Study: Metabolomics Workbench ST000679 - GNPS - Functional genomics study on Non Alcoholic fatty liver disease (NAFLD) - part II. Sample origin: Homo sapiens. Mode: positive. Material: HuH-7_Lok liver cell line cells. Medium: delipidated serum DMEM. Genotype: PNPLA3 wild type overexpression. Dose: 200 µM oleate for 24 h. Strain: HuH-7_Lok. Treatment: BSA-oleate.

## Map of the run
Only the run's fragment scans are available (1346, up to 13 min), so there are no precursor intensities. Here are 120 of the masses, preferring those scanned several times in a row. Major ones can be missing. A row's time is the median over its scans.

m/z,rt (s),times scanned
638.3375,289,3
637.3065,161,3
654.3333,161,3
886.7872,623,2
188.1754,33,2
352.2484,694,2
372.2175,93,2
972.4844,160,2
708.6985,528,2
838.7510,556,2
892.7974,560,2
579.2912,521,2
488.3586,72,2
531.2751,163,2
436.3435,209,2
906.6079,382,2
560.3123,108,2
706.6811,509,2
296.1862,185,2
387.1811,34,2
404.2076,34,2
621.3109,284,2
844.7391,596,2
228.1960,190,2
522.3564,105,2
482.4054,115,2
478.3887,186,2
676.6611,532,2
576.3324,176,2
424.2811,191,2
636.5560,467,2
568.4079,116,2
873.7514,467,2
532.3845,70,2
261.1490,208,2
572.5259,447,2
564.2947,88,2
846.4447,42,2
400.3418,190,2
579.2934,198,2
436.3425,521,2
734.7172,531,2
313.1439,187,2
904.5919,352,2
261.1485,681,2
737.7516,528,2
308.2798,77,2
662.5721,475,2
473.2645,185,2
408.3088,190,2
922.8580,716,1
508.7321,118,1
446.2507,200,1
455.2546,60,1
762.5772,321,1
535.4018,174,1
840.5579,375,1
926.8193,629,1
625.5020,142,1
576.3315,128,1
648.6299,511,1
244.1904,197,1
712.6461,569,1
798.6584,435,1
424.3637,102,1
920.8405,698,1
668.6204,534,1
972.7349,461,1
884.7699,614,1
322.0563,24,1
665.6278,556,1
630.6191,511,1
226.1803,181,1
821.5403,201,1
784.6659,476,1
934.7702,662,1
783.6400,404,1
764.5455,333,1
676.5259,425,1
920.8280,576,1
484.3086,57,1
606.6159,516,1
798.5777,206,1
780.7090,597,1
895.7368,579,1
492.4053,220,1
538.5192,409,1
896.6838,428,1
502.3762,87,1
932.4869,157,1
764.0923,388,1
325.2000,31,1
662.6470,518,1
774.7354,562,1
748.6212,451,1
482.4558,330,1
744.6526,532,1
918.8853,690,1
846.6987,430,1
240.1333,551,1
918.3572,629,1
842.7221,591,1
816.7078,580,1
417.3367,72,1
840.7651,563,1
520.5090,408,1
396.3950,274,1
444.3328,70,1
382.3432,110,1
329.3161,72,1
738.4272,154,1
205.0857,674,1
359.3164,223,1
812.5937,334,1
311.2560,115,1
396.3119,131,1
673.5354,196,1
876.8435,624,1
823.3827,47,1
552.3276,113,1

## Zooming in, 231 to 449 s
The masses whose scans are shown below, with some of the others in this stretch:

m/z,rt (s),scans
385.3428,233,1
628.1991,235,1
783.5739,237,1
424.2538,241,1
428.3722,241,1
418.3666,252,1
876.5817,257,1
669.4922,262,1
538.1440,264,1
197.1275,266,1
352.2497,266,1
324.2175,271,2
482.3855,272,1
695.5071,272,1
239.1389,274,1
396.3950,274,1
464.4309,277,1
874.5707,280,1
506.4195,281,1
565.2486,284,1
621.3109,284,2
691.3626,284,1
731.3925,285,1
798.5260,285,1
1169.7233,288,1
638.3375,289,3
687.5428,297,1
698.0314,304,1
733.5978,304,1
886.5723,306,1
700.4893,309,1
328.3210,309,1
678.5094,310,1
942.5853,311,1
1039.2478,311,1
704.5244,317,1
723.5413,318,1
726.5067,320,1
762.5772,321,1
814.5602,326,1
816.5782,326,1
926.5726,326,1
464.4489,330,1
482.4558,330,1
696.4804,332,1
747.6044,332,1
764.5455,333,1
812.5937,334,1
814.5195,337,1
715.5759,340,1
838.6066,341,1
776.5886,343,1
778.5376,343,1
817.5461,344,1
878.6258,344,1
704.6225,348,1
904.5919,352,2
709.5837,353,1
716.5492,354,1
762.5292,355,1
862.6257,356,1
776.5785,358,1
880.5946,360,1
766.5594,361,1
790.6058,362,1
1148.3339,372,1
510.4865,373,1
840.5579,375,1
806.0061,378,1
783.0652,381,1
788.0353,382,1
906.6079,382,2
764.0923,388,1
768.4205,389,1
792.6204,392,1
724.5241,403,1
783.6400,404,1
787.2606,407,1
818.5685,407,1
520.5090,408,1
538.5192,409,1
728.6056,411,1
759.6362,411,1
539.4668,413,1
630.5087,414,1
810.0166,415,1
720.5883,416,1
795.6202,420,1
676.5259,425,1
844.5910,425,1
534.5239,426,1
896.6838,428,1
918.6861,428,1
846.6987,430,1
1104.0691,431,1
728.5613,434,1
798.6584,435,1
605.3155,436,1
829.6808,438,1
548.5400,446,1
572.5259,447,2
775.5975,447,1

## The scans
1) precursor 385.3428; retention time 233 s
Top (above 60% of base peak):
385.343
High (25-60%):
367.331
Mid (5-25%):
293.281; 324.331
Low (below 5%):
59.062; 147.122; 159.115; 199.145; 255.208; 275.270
Tentative composition C22H45N2O3+.
Assigned peaks: 255.208 C14H27N2O2+ | 275.270 C15H35N2O2+ | 367.331 C22H43N2O2+ | 385.343 C22H45N2O3+ (precursor)

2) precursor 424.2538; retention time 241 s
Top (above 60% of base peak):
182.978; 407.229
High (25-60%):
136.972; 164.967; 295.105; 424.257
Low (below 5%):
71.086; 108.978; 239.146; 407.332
Ion C20H42NO4S2+, likely [M+NH4]+ of C20H38O4S2; structure open.
Assigned peaks: 108.978 C2H5OS2+ | 136.972 C3H5O2S2+ | 164.967 C4H5O3S2+ | 182.978 C4H7O4S2+ | 407.229 C20H39O4S2+ | 424.257 C20H42NO4S2+ (precursor)
Structure candidates for C20H38O4S2 [M+NH4]+, most likely first: 29% CCCCC(CC)COC(=O)CSSCC(=O)OCC(CC)CCCC | 14% CC(C)CCCCCOC(=O)CSSCC(=O)OCCCCCC(C)C | 7% octyl 2-[(2-octoxy-2-oxoethyl)disulfanyl]acetate, CCCCCCCCOC(=O)CSSCC(=O)OCCCCCCCC | 4% CCCCC(C)CCOC(=O)CSSCC(=O)OCCC(C)CCCC | 3% CC(C)CCC(C)COC(=O)CSSCC(=O)OCC(C)CCC(C)C | 43% something else

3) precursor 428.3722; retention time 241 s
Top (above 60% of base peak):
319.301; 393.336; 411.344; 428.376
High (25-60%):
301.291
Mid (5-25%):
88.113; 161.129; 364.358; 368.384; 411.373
Tentatively the lipid MG 22:2 (C25H46O4, [M+NH4]+).
Assigned peaks: 301.291 C22H37+ | 319.301 C22H39O+ | 364.358 C24H46NO+ | 393.336 C25H45O3+ | 428.376 C25H50NO4+ (precursor)

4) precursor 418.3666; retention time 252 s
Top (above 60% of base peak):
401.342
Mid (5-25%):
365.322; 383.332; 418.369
Tentatively 7-Oxocholesterol, CC(C)CCCC(C)C1CCC2C3C(=O)C=C4CC(O)CCC4(C)C3CCC12C (C27H44O2, [M+NH4]+). Likely class: Steroids and steroid derivatives.
Assigned peaks: 365.322 C27H41+ | 383.332 C27H43O+ | 401.342 C27H45O2+ | 418.369 C27H48NO2+ (precursor)
Structure candidates for C27H44O2 [M+NH4]+, most likely first: 53% 7-Oxocholesterol, CC(C)CCCC(C)C1CCC2C3C(=O)C=C4CC(O)CCC4(C)C3CCC12C | 11% CC(C)CCCC(C)C1CCC2C3CC(O)C4=CC(=O)CCC4(C)C3CCC12C | 6% CC(C)CCCC(C)C1CCC2C3CCC45OC4C(=O)CCC5(C)C3CCC12C | 3% CC(C)CCCC(C)C1CCC2C3CC(O)=C4CC5OC5CC4(C)C3CCC12C | 27% something else

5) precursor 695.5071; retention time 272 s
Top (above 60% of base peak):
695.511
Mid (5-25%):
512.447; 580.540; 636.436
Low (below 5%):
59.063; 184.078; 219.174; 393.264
[M+Na]+ of SM 32:2;O2, C37H73N2O6P.
Assigned peaks: 219.174 C15H23O+ | 512.447 C34H58NO2+ | 636.436 C34H64NNaO6P+ | 695.511 C37H73N2NaO6P+ (precursor)

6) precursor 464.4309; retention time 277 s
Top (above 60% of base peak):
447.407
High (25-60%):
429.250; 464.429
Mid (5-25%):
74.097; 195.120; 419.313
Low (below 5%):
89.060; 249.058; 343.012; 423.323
Ion formula C26H58NO5+; adduct and structure open. Likely class: Organooxygen compounds.
Assigned peaks: 447.407 C26H55O5+ | 464.429 C26H58NO5+ (precursor)

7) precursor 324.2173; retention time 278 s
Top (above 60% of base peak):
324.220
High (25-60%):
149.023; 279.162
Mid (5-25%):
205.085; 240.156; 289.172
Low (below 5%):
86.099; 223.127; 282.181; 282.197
Tentative composition C18H30NO4+. A better scan would help confirm this.

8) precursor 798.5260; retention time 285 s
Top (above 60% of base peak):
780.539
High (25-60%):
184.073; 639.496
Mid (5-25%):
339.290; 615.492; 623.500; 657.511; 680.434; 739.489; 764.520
Tentative composition C43H77NO10P+.
Assigned peaks: 184.073 C5H15NO4P+ | 339.290 C21H39O3+ | 657.511 C41H69O6+ | 739.489 C41H72O9P+

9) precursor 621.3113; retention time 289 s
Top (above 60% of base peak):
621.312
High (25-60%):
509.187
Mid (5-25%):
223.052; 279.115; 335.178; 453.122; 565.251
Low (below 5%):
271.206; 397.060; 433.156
Ion C33H51O7P2+, likely [M+H]+ of C33H50O7P2; structure open. Likely class: Benzene and substituted derivatives.
Assigned peaks: 223.052 C11H12O3P+ | 271.206 C19H27O+ | 279.115 C15H20O3P+ | 397.060 C17H19O7P2+ | 433.156 C19H31O7P2+ | 453.122 C21H27O7P2+ | 509.187 C25H35O7P2+ | 565.251 C29H43O7P2+ | 621.312 C33H51O7P2+ (precursor)

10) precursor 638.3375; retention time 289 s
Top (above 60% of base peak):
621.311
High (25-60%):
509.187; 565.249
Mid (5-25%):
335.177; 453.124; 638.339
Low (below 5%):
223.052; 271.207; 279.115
Tentative composition C33H54NO7P2+.
Assigned peaks: 279.115 C15H20O3P+ | 335.177 C19H28O3P+ | 453.124 C21H27O7P2+ | 509.187 C25H35O7P2+ | 565.249 C29H43O7P2+ | 621.311 C33H51O7P2+ | 638.339 C33H54NO7P2+ (precursor)
Structure candidates for C33H50O7P2 [M+NH4]+, most likely first: 39% CC(C)(C)c1ccc(OP2OCC3(CO2)COP(=O)(Oc2ccc(C(C)(C)C)cc2C(C)(C)C)OC3)c(C(C)(C)C)c1 | 61% something else

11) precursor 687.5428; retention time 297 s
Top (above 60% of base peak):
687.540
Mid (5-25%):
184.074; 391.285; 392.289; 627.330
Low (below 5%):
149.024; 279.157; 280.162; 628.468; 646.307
Ion C38H76N2O6P+, likely [M+H]+ of C38H75N2O6P; structure open. Likely class: Sphingolipids.
Assigned peaks: 149.024 C8H5O3+ | 184.074 C5H15NO4P+ | 628.468 C35H67NO6P+ | 687.540 C38H76N2O6P+ (precursor)

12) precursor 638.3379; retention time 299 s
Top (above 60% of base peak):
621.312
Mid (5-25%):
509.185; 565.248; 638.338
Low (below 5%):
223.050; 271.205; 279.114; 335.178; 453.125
Tentative composition C33H54NO7P2+.
Assigned peaks: 453.125 C21H27O7P2+ | 509.185 C25H35O7P2+ | 565.248 C29H43O7P2+ | 621.312 C33H51O7P2+ | 638.338 C33H54NO7P2+ (precursor)
Structure candidates for C33H50O7P2 [M+NH4]+, most likely first: 39% CC(C)(C)c1ccc(OP2OCC3(CO2)COP(=O)(Oc2ccc(C(C)(C)C)cc2C(C)(C)C)OC3)c(C(C)(C)C)c1 | 61% something else

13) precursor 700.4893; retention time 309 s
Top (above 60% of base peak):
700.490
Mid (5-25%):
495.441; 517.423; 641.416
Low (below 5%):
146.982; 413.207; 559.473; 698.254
[M+Na]+ of PC 28:0, C36H72NO8P; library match, given at the level the spectrum supports. Belongs to phosphatidylcholine.
Assigned peaks: 146.982 C2H5NaO4P+ | 413.207 C19H35NaO6P+ | 641.416 C33H63NaO8P+ | 700.490 C36H72NNaO8P+ (precursor)

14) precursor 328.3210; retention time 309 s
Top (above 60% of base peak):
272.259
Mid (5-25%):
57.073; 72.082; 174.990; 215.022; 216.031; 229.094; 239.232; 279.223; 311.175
Ion formula C20H42NO2+; adduct and structure open. A better scan would help confirm this.
Assigned peaks: 272.259 C16H34NO2+

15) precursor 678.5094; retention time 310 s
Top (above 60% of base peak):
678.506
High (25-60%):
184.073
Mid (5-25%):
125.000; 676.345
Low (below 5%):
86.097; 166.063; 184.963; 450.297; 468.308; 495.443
Appears at about the same time as scan 13, and the two masses fit one molecule, C36H72NO8P, as [M+Na]+ there and [M+H]+ here. PC 28:0, C36H72NO8P, [M+H]+; phosphatidylcholine by its class-specific fragments.
Assigned peaks: 86.097 C5H12N+ | 125.000 C2H6O4P+ | 184.073 C5H15NO4P+ | 450.297 C22H45NO6P+ | 468.308 C22H47NO7P+ | 678.506 C36H73NO8P+ (precursor)

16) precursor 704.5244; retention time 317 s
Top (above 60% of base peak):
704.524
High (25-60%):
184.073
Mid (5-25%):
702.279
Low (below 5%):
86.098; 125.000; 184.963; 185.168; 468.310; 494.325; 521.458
PC 30:1, C38H74NO8P, [M+H]+; phosphatidylcholine by its class-specific fragments.
Assigned peaks: 125.000 C2H6O4P+ | 184.073 C5H15NO4P+ | 468.310 C22H47NO7P+ | 494.325 C24H49NO7P+ | 704.524 C38H75NO8P+ (precursor)

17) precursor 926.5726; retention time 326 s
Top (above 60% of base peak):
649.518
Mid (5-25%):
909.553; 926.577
Ion C49H85NO13P+, likely [M+NH4]+ of C49H81O13P; structure open. Likely class: Glycerophospholipids.
Assigned peaks: 909.553 C49H82O13P+ | 926.577 C49H85NO13P+ (precursor)

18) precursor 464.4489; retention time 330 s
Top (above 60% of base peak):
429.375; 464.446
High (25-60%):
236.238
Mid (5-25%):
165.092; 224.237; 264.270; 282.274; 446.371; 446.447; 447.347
Tentative composition C30H58NO2+. This ion alone may not settle the call.

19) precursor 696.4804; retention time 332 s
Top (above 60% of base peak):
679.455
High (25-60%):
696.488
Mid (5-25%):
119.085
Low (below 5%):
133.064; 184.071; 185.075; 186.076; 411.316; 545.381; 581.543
Neutral losses: NH3 to 679.455. Fragments with one fitting formula: 119.085 C9H11+.

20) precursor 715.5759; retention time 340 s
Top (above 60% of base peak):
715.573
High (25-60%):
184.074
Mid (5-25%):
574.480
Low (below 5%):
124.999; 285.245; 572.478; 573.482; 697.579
Lipid: SM 35:2;O2 (C40H79N2O6P, [M+H]+).
Assigned peaks: 184.074 C5H15NO4P+ | 572.478 C33H67NO4P+ | 715.573 C40H80N2O6P+ (precursor)

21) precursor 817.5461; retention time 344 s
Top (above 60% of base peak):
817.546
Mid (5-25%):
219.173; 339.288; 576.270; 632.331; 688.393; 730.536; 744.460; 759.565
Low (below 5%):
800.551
Tentative composition C48H73N4O7+. Likely class: Benzene and substituted derivatives. A better scan would help confirm this.
Assigned peaks: 219.173 C15H23O+ | 576.270 C32H38N3O7+ | 632.331 C36H46N3O7+ | 688.393 C40H54N3O7+ | 744.460 C44H62N3O7+ | 817.546 C48H73N4O7+ (precursor)
Structure candidates for C48H69N3O7 [M+NH4]+, most likely first: 7% CC(C)(C)c1cc(Cn2c(=O)n(Cc3cc(C(C)(C)C)c(O)c(C(C)(C)C)c3)c(=O)n(Cc3cc(C(C)(C)C)c(O)c(C(C)(C)CO)c3)c2=O)cc(C(C)(C)C)c1O (in silico) | 5% CC(C)(C)c1cc(Cn2c(=O)n(Cc3cc(C(C)(C)C)c(O)c(C(C)(C)C)c3)c(=O)n(Cc3cc(C(C)(C)C)c(O)c(C(C)(C)C)c3O)c2=O)cc(C(C)(C)C)c1O (in silico) | 88% something else

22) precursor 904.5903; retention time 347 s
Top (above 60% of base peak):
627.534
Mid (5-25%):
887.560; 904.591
Ion C47H87NO13P+, likely [M+NH4]+ of C47H83O13P; structure open. Likely class: Glycerophospholipids.
Assigned peaks: 627.534 C41H71O4+ | 887.560 C47H84O13P+ | 904.591 C47H87NO13P+ (precursor)

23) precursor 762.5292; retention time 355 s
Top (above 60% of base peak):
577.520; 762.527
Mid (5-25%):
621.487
Ion formula C40H77NO10P+; adduct and structure open. Likely class: Glycerophospholipids.
Assigned peaks: 577.520 C37H69O4+ | 621.487 C34H70O7P+ | 762.527 C40H77NO10P+ (precursor)

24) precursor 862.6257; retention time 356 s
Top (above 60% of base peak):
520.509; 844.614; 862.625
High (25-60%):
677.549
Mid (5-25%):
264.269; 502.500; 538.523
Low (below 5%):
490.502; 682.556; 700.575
C46H87NO13, [M+H]+: Hex2Cer 18:1;O2/16:0 or an isomer (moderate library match). Compound class: dihexosylceramide.
Assigned peaks: 264.269 C18H34N+ | 502.500 C34H64NO+ | 520.509 C34H66NO2+ | 700.575 C40H78NO8+ | 862.625 C46H88NO13+ (precursor)

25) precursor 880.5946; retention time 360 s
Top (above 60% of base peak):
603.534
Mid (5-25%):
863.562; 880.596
Tentative composition C45H87NO13P+.
Assigned peaks: 603.534 C39H71O4+ | 863.562 C45H84O13P+ | 880.596 C45H87NO13P+ (precursor)

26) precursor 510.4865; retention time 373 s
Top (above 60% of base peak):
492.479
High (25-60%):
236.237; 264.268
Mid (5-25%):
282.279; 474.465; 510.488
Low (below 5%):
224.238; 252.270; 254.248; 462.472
Cer 32:1;O2, C32H63NO3, [M+H]+; ceramide by its class-specific fragments. Only the total of carbons and double bonds is known.
Assigned peaks: 236.237 C16H30N+ | 254.248 C16H32NO+ | 264.268 C18H34N+ | 282.279 C18H36NO+ | 474.465 C32H60NO+ | 492.479 C32H62NO2+ | 510.488 C32H64NO3+ (precursor)

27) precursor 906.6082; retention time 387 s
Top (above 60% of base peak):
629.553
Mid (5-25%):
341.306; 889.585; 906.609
Ion formula C47H89NO13P+; adduct and structure open. Likely class: Glycerophospholipids.
Assigned peaks: 341.306 C21H41O3+ | 889.585 C47H86O13P+ | 906.609 C47H89NO13P+ (precursor)

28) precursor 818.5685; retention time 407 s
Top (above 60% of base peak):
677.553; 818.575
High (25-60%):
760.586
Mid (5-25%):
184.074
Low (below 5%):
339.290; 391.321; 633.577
Level 4: C47H81NO8P+.
Assigned peaks: 184.074 C5H15NO4P+ | 677.553 C45H73O4+ | 818.575 C47H81NO8P+ (precursor)

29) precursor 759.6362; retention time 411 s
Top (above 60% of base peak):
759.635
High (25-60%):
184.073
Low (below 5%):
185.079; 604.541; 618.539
Ion C43H88N2O6P+, likely [M+H]+ of C43H87N2O6P; structure open. Likely class: Sphingolipids.
Assigned peaks: 184.073 C5H15NO4P+ | 604.541 C35H75NO4P+ | 759.635 C43H88N2O6P+ (precursor)

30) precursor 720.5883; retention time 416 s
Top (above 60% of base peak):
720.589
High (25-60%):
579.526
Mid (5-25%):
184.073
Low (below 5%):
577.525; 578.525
Lipid: PC O-32:0 (C40H82NO7P, [M+H]+).
Assigned peaks: 184.073 C5H15NO4P+ | 578.525 C33H73NO4P+ | 720.589 C40H83NO7P+ (precursor)

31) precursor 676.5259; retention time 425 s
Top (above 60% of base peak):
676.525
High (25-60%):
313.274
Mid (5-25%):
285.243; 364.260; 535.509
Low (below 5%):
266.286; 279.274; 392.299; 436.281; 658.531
Ion C37H75NO7P+, likely [M+H]+ of C37H74NO7P; structure open. Likely class: Glycerophospholipids.
Assigned peaks: 266.286 C18H36N+ | 285.243 C17H33O3+ | 313.274 C19H37O3+ | 364.260 C18H39NO4P+ | 436.281 C21H43NO6P+ | 535.509 C35H67O3+ | 676.525 C37H75NO7P+ (precursor)

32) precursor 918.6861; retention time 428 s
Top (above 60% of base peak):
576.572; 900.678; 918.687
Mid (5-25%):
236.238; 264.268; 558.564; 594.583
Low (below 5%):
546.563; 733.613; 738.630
Ion C50H96NO13+, likely [M+H]+ of C50H95NO13; structure open. Likely class: Sphingolipids.
Assigned peaks: 236.238 C16H30N+ | 264.268 C18H34N+ | 576.572 C38H74NO2+ | 594.583 C38H76NO3+ | 900.678 C50H94NO12+ | 918.687 C50H96NO13+ (precursor)

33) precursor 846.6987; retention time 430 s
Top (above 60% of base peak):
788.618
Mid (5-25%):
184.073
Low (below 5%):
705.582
Tentatively the lipid PC 40:0 (C48H96NO8P, [M+H]+).
Assigned peaks: 184.073 C5H15NO4P+ | 788.618 C44H87NO8P+

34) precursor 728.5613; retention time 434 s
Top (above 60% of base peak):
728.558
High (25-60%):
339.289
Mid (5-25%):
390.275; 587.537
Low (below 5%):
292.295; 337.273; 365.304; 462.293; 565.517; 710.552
Tentatively the lipid PE O-36:3 (C41H78NO7P, [M+H]+).
Assigned peaks: 337.273 C21H37O3+ | 339.289 C21H39O3+ | 390.275 C20H41NO4P+ | 565.517 C36H69O4+ | 587.537 C39H71O3+ | 710.552 C41H77NO6P+ | 728.558 C41H79NO7P+ (precursor)

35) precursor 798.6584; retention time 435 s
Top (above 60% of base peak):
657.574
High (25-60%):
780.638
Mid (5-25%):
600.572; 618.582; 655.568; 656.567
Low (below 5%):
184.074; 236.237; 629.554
Tentative composition C46H90N2O6P+. The selected precursor is its M+1 isotope peak.

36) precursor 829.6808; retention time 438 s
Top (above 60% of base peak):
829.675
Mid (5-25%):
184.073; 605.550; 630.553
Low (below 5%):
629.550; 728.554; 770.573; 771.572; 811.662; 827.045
Tentative composition C47H94N2O7P+.
Assigned peaks: 184.073 C5H15NO4P+ | 829.675 C47H94N2O7P+ (precursor)

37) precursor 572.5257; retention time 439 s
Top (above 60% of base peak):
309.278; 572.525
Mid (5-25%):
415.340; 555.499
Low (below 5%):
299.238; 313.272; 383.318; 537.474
Ion C34H70NO5+, likely [M+NH4]+ of C34H66O5; structure open. Likely class: Fatty Acyls.
Assigned peaks: 309.278 C20H37O2+ | 415.340 C24H47O5+ | 555.499 C34H67O5+ | 572.525 C34H70NO5+ (precursor)
Structure candidates for C34H66O5 [M+NH4]+, most likely first: 20% CCCCCCCCC=CCCCCCCCC(=O)OCCOCCOCCOCCCCCCCCCC (in silico) | 80% something else

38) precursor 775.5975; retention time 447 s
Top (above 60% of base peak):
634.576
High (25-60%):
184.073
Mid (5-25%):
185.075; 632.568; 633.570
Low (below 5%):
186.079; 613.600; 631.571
Ion formula C42H84N2O8P+; adduct and structure open. This ion alone may not settle the call.
Assigned peaks: 184.073 C5H15NO4P+ | 634.576 C40H76NO4+

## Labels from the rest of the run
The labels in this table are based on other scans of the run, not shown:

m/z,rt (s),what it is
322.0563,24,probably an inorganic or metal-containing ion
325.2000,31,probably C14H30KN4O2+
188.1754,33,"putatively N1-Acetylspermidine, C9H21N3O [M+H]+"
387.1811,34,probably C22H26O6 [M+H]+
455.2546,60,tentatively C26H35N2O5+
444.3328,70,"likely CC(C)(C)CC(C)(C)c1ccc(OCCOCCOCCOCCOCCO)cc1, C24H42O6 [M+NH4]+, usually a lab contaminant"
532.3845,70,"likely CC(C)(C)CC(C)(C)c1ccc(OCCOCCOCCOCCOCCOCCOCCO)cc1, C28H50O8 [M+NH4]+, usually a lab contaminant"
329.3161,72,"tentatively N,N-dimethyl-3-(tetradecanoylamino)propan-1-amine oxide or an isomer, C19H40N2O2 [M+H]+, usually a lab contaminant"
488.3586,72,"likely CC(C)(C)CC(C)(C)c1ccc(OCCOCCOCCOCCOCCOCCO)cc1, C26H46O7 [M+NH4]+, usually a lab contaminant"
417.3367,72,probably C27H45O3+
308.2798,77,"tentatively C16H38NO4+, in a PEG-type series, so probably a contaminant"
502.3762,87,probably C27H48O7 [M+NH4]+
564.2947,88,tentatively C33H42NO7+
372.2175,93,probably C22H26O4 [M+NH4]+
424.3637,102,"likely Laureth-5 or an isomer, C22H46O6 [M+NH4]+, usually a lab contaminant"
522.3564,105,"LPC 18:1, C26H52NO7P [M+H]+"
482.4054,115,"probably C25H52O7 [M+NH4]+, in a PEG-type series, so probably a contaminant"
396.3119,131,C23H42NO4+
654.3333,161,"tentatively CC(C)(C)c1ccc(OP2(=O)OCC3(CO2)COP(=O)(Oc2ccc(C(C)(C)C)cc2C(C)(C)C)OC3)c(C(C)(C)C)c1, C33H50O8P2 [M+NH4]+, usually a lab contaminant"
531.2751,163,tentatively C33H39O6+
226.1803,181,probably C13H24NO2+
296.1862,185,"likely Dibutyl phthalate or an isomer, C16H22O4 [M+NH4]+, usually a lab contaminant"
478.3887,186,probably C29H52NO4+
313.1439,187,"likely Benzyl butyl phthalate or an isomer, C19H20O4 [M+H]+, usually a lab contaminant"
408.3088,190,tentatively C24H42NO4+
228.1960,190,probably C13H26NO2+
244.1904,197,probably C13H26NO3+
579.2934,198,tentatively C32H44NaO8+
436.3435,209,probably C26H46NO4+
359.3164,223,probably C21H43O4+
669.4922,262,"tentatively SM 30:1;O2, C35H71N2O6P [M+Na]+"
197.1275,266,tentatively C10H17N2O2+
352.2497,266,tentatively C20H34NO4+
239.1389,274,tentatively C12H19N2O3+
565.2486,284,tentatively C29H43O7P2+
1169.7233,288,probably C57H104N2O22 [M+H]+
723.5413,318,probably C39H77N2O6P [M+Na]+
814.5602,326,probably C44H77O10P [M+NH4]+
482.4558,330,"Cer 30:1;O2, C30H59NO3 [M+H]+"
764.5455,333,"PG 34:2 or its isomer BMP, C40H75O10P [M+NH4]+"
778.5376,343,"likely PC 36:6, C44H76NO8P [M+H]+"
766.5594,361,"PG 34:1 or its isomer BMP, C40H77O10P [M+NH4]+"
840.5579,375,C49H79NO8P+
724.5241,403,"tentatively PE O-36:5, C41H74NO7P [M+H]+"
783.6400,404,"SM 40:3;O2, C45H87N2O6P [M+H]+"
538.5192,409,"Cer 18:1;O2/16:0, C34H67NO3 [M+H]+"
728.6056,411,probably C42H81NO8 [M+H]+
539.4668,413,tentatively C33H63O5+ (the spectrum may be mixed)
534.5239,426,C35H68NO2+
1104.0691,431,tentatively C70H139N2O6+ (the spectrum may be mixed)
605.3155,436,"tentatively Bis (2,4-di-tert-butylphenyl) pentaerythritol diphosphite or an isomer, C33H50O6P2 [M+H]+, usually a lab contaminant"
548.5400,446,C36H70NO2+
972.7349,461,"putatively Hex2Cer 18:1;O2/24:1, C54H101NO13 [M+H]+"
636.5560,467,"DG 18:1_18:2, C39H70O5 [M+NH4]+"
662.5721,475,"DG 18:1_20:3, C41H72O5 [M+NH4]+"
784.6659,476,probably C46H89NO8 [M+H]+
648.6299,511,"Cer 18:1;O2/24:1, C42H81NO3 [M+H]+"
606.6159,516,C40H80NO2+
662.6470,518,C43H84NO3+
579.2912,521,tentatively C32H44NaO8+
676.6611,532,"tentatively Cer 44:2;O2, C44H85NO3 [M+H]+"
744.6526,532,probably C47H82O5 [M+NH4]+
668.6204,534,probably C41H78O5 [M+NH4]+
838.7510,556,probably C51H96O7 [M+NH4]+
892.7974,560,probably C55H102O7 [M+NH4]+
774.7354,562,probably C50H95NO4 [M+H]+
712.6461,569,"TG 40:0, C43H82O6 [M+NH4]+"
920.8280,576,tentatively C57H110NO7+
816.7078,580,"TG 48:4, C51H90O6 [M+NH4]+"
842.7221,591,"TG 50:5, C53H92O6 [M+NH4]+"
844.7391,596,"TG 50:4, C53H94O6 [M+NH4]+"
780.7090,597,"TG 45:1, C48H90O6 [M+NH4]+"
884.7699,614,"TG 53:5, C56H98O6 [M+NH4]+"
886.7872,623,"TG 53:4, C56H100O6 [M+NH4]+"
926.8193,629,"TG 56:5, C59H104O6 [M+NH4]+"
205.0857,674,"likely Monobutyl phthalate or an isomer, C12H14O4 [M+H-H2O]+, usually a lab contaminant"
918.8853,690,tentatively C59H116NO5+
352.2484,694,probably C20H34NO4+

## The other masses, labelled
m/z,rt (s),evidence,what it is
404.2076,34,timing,probably [M+NH4]+ of the molecule that gives 387.1811 (C22H26O6)
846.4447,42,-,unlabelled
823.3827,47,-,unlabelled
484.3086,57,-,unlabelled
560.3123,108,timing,probably [M+K]+ of the molecule that gives 522.3564 (LPC 18:1)
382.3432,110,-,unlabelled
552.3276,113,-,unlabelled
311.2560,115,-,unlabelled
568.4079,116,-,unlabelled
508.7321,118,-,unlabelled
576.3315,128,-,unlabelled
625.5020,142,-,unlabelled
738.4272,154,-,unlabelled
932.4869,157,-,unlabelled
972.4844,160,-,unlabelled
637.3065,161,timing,"probably [M+H]+ of the molecule that gives 654.3333 (C33H50O8P2), usually a lab contaminant"
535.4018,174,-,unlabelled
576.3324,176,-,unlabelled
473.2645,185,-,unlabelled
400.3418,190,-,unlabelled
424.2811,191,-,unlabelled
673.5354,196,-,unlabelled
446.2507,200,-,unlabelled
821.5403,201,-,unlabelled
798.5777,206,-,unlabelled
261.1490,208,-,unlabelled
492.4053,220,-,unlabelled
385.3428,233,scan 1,tentatively C22H45N2O3+
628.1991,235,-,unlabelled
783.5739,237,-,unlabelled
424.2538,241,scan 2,probably C20H38O4S2 [M+NH4]+
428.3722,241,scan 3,"tentatively MG 22:2, C25H46O4 [M+NH4]+"
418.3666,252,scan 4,"tentatively 7-Oxocholesterol, C27H44O2 [M+NH4]+"
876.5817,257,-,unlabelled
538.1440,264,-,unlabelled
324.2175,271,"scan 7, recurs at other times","tentatively C18H30NO4+ (perhaps background, or a peak's tail)"
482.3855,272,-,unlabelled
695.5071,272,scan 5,"SM 32:2;O2, C37H73N2O6P [M+Na]+"
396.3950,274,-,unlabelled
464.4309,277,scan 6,C26H58NO5+
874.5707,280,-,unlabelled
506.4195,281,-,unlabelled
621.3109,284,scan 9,probably C33H50O7P2 [M+H]+
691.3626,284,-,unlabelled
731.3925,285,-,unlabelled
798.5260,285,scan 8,tentatively C43H77NO10P+
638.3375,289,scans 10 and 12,tentatively C33H54NO7P2+
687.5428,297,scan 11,probably C38H75N2O6P [M+H]+
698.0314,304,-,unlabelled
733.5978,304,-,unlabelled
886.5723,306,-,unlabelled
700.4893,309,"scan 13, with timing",probably [M+Na]+ of the molecule that gives 678.5094 (PC 28:0)
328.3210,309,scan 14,probably C20H42NO2+
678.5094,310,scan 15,"PC 28:0, C36H72NO8P [M+H]+"
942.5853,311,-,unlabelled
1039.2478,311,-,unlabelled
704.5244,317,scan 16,"PC 30:1, C38H74NO8P [M+H]+"
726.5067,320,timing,probably [M+Na]+ of the molecule that gives 704.5244 (PC 30:1)
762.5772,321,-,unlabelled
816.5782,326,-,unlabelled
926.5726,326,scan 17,probably C49H81O13P [M+NH4]+
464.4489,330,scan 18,tentatively C30H58NO2+
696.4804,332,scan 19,unlabelled
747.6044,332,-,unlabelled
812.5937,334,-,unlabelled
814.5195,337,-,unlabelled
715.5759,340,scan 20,"SM 35:2;O2, C40H79N2O6P [M+H]+"
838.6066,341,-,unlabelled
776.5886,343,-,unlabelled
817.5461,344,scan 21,tentatively C48H73N4O7+
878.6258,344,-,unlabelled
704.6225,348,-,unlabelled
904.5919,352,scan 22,probably C47H83O13P [M+NH4]+
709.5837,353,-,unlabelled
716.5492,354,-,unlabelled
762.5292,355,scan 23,C40H77NO10P+
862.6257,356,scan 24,"tentatively Hex2Cer 18:1;O2/16:0 or an isomer, C46H87NO13 [M+H]+"
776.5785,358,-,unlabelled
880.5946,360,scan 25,tentatively C45H87NO13P+
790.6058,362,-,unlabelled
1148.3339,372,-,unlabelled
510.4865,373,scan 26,"Cer 32:1;O2, C32H63NO3 [M+H]+"
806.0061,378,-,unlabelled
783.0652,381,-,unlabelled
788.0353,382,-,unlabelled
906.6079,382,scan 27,C47H89NO13P+
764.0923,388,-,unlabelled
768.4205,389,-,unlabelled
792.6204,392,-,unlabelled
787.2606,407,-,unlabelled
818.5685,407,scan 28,C47H81NO8P+
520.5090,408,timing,probably [M+H-H2O]+ of the molecule that gives 538.5192 (Cer 18:1;O2/16:0)
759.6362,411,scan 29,probably C43H87N2O6P [M+H]+
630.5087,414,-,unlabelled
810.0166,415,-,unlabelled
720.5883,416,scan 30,"PC O-32:0, C40H82NO7P [M+H]+"
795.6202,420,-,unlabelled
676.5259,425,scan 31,probably C37H74NO7P [M+H]+
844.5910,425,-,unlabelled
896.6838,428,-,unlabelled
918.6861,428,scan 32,probably C50H95NO13 [M+H]+
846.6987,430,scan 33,"tentatively PC 40:0, C48H96NO8P [M+H]+"
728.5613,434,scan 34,"tentatively PE O-36:3, C41H78NO7P [M+H]+"
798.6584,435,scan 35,perhaps an isotope peak of C46H90N2O6P+
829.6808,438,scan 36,tentatively C47H94N2O7P+
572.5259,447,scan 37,probably C34H66O5 [M+NH4]+
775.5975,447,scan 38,probably C42H84N2O8P+
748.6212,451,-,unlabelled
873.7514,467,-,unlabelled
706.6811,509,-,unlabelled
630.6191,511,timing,probably [M+H-H2O]+ of the molecule that gives 648.6299 (Cer 18:1;O2/24:1)
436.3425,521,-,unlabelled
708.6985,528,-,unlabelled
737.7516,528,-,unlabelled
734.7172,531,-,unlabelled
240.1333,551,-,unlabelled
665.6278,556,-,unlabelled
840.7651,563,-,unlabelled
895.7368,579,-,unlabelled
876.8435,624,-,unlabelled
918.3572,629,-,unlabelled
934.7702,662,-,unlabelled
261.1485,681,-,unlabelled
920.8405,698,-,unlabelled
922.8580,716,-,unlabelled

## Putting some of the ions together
- At 34 s, 2 masses probably come from one molecule, C22H26O6: 387.1811 [M+H]+ and 404.2076 [M+NH4]+.
- At 105 s, 2 masses probably come from one molecule, LPC 18:1 (C26H52NO7P): 522.3564 [M+H]+ and 560.3123 [M+K]+.
- At 161 s, 2 masses probably come from one molecule, tentatively CC(C)(C)c1ccc(OP2(=O)OCC3(CO2)COP(=O)(Oc2ccc(C(C)(C)C)cc2C(C)(C)C)OC3)c(C(C)(C)C)c1 (C33H50O8P2), usually a lab contaminant: 654.3333 [M+NH4]+ and 637.3065 [M+H]+.
- At 310 s, 2 masses probably come from one molecule, PC 28:0 (C36H72NO8P): 678.5094 [M+H]+ and 700.4893 [M+Na]+.
- At 317 s, 2 masses probably come from one molecule, PC 30:1 (C38H74NO8P): 704.5244 [M+H]+ and 726.5067 [M+Na]+.
- At 409 s, 2 masses probably come from one molecule, Cer 18:1;O2/16:0 (C34H67NO3): 538.5192 [M+H]+ and 520.5090 [M+H-H2O]+.
- At 511 s, 2 masses probably come from one molecule, Cer 18:1;O2/24:1 (C42H81NO3): 648.6299 [M+H]+ and 630.6191 [M+H-H2O]+.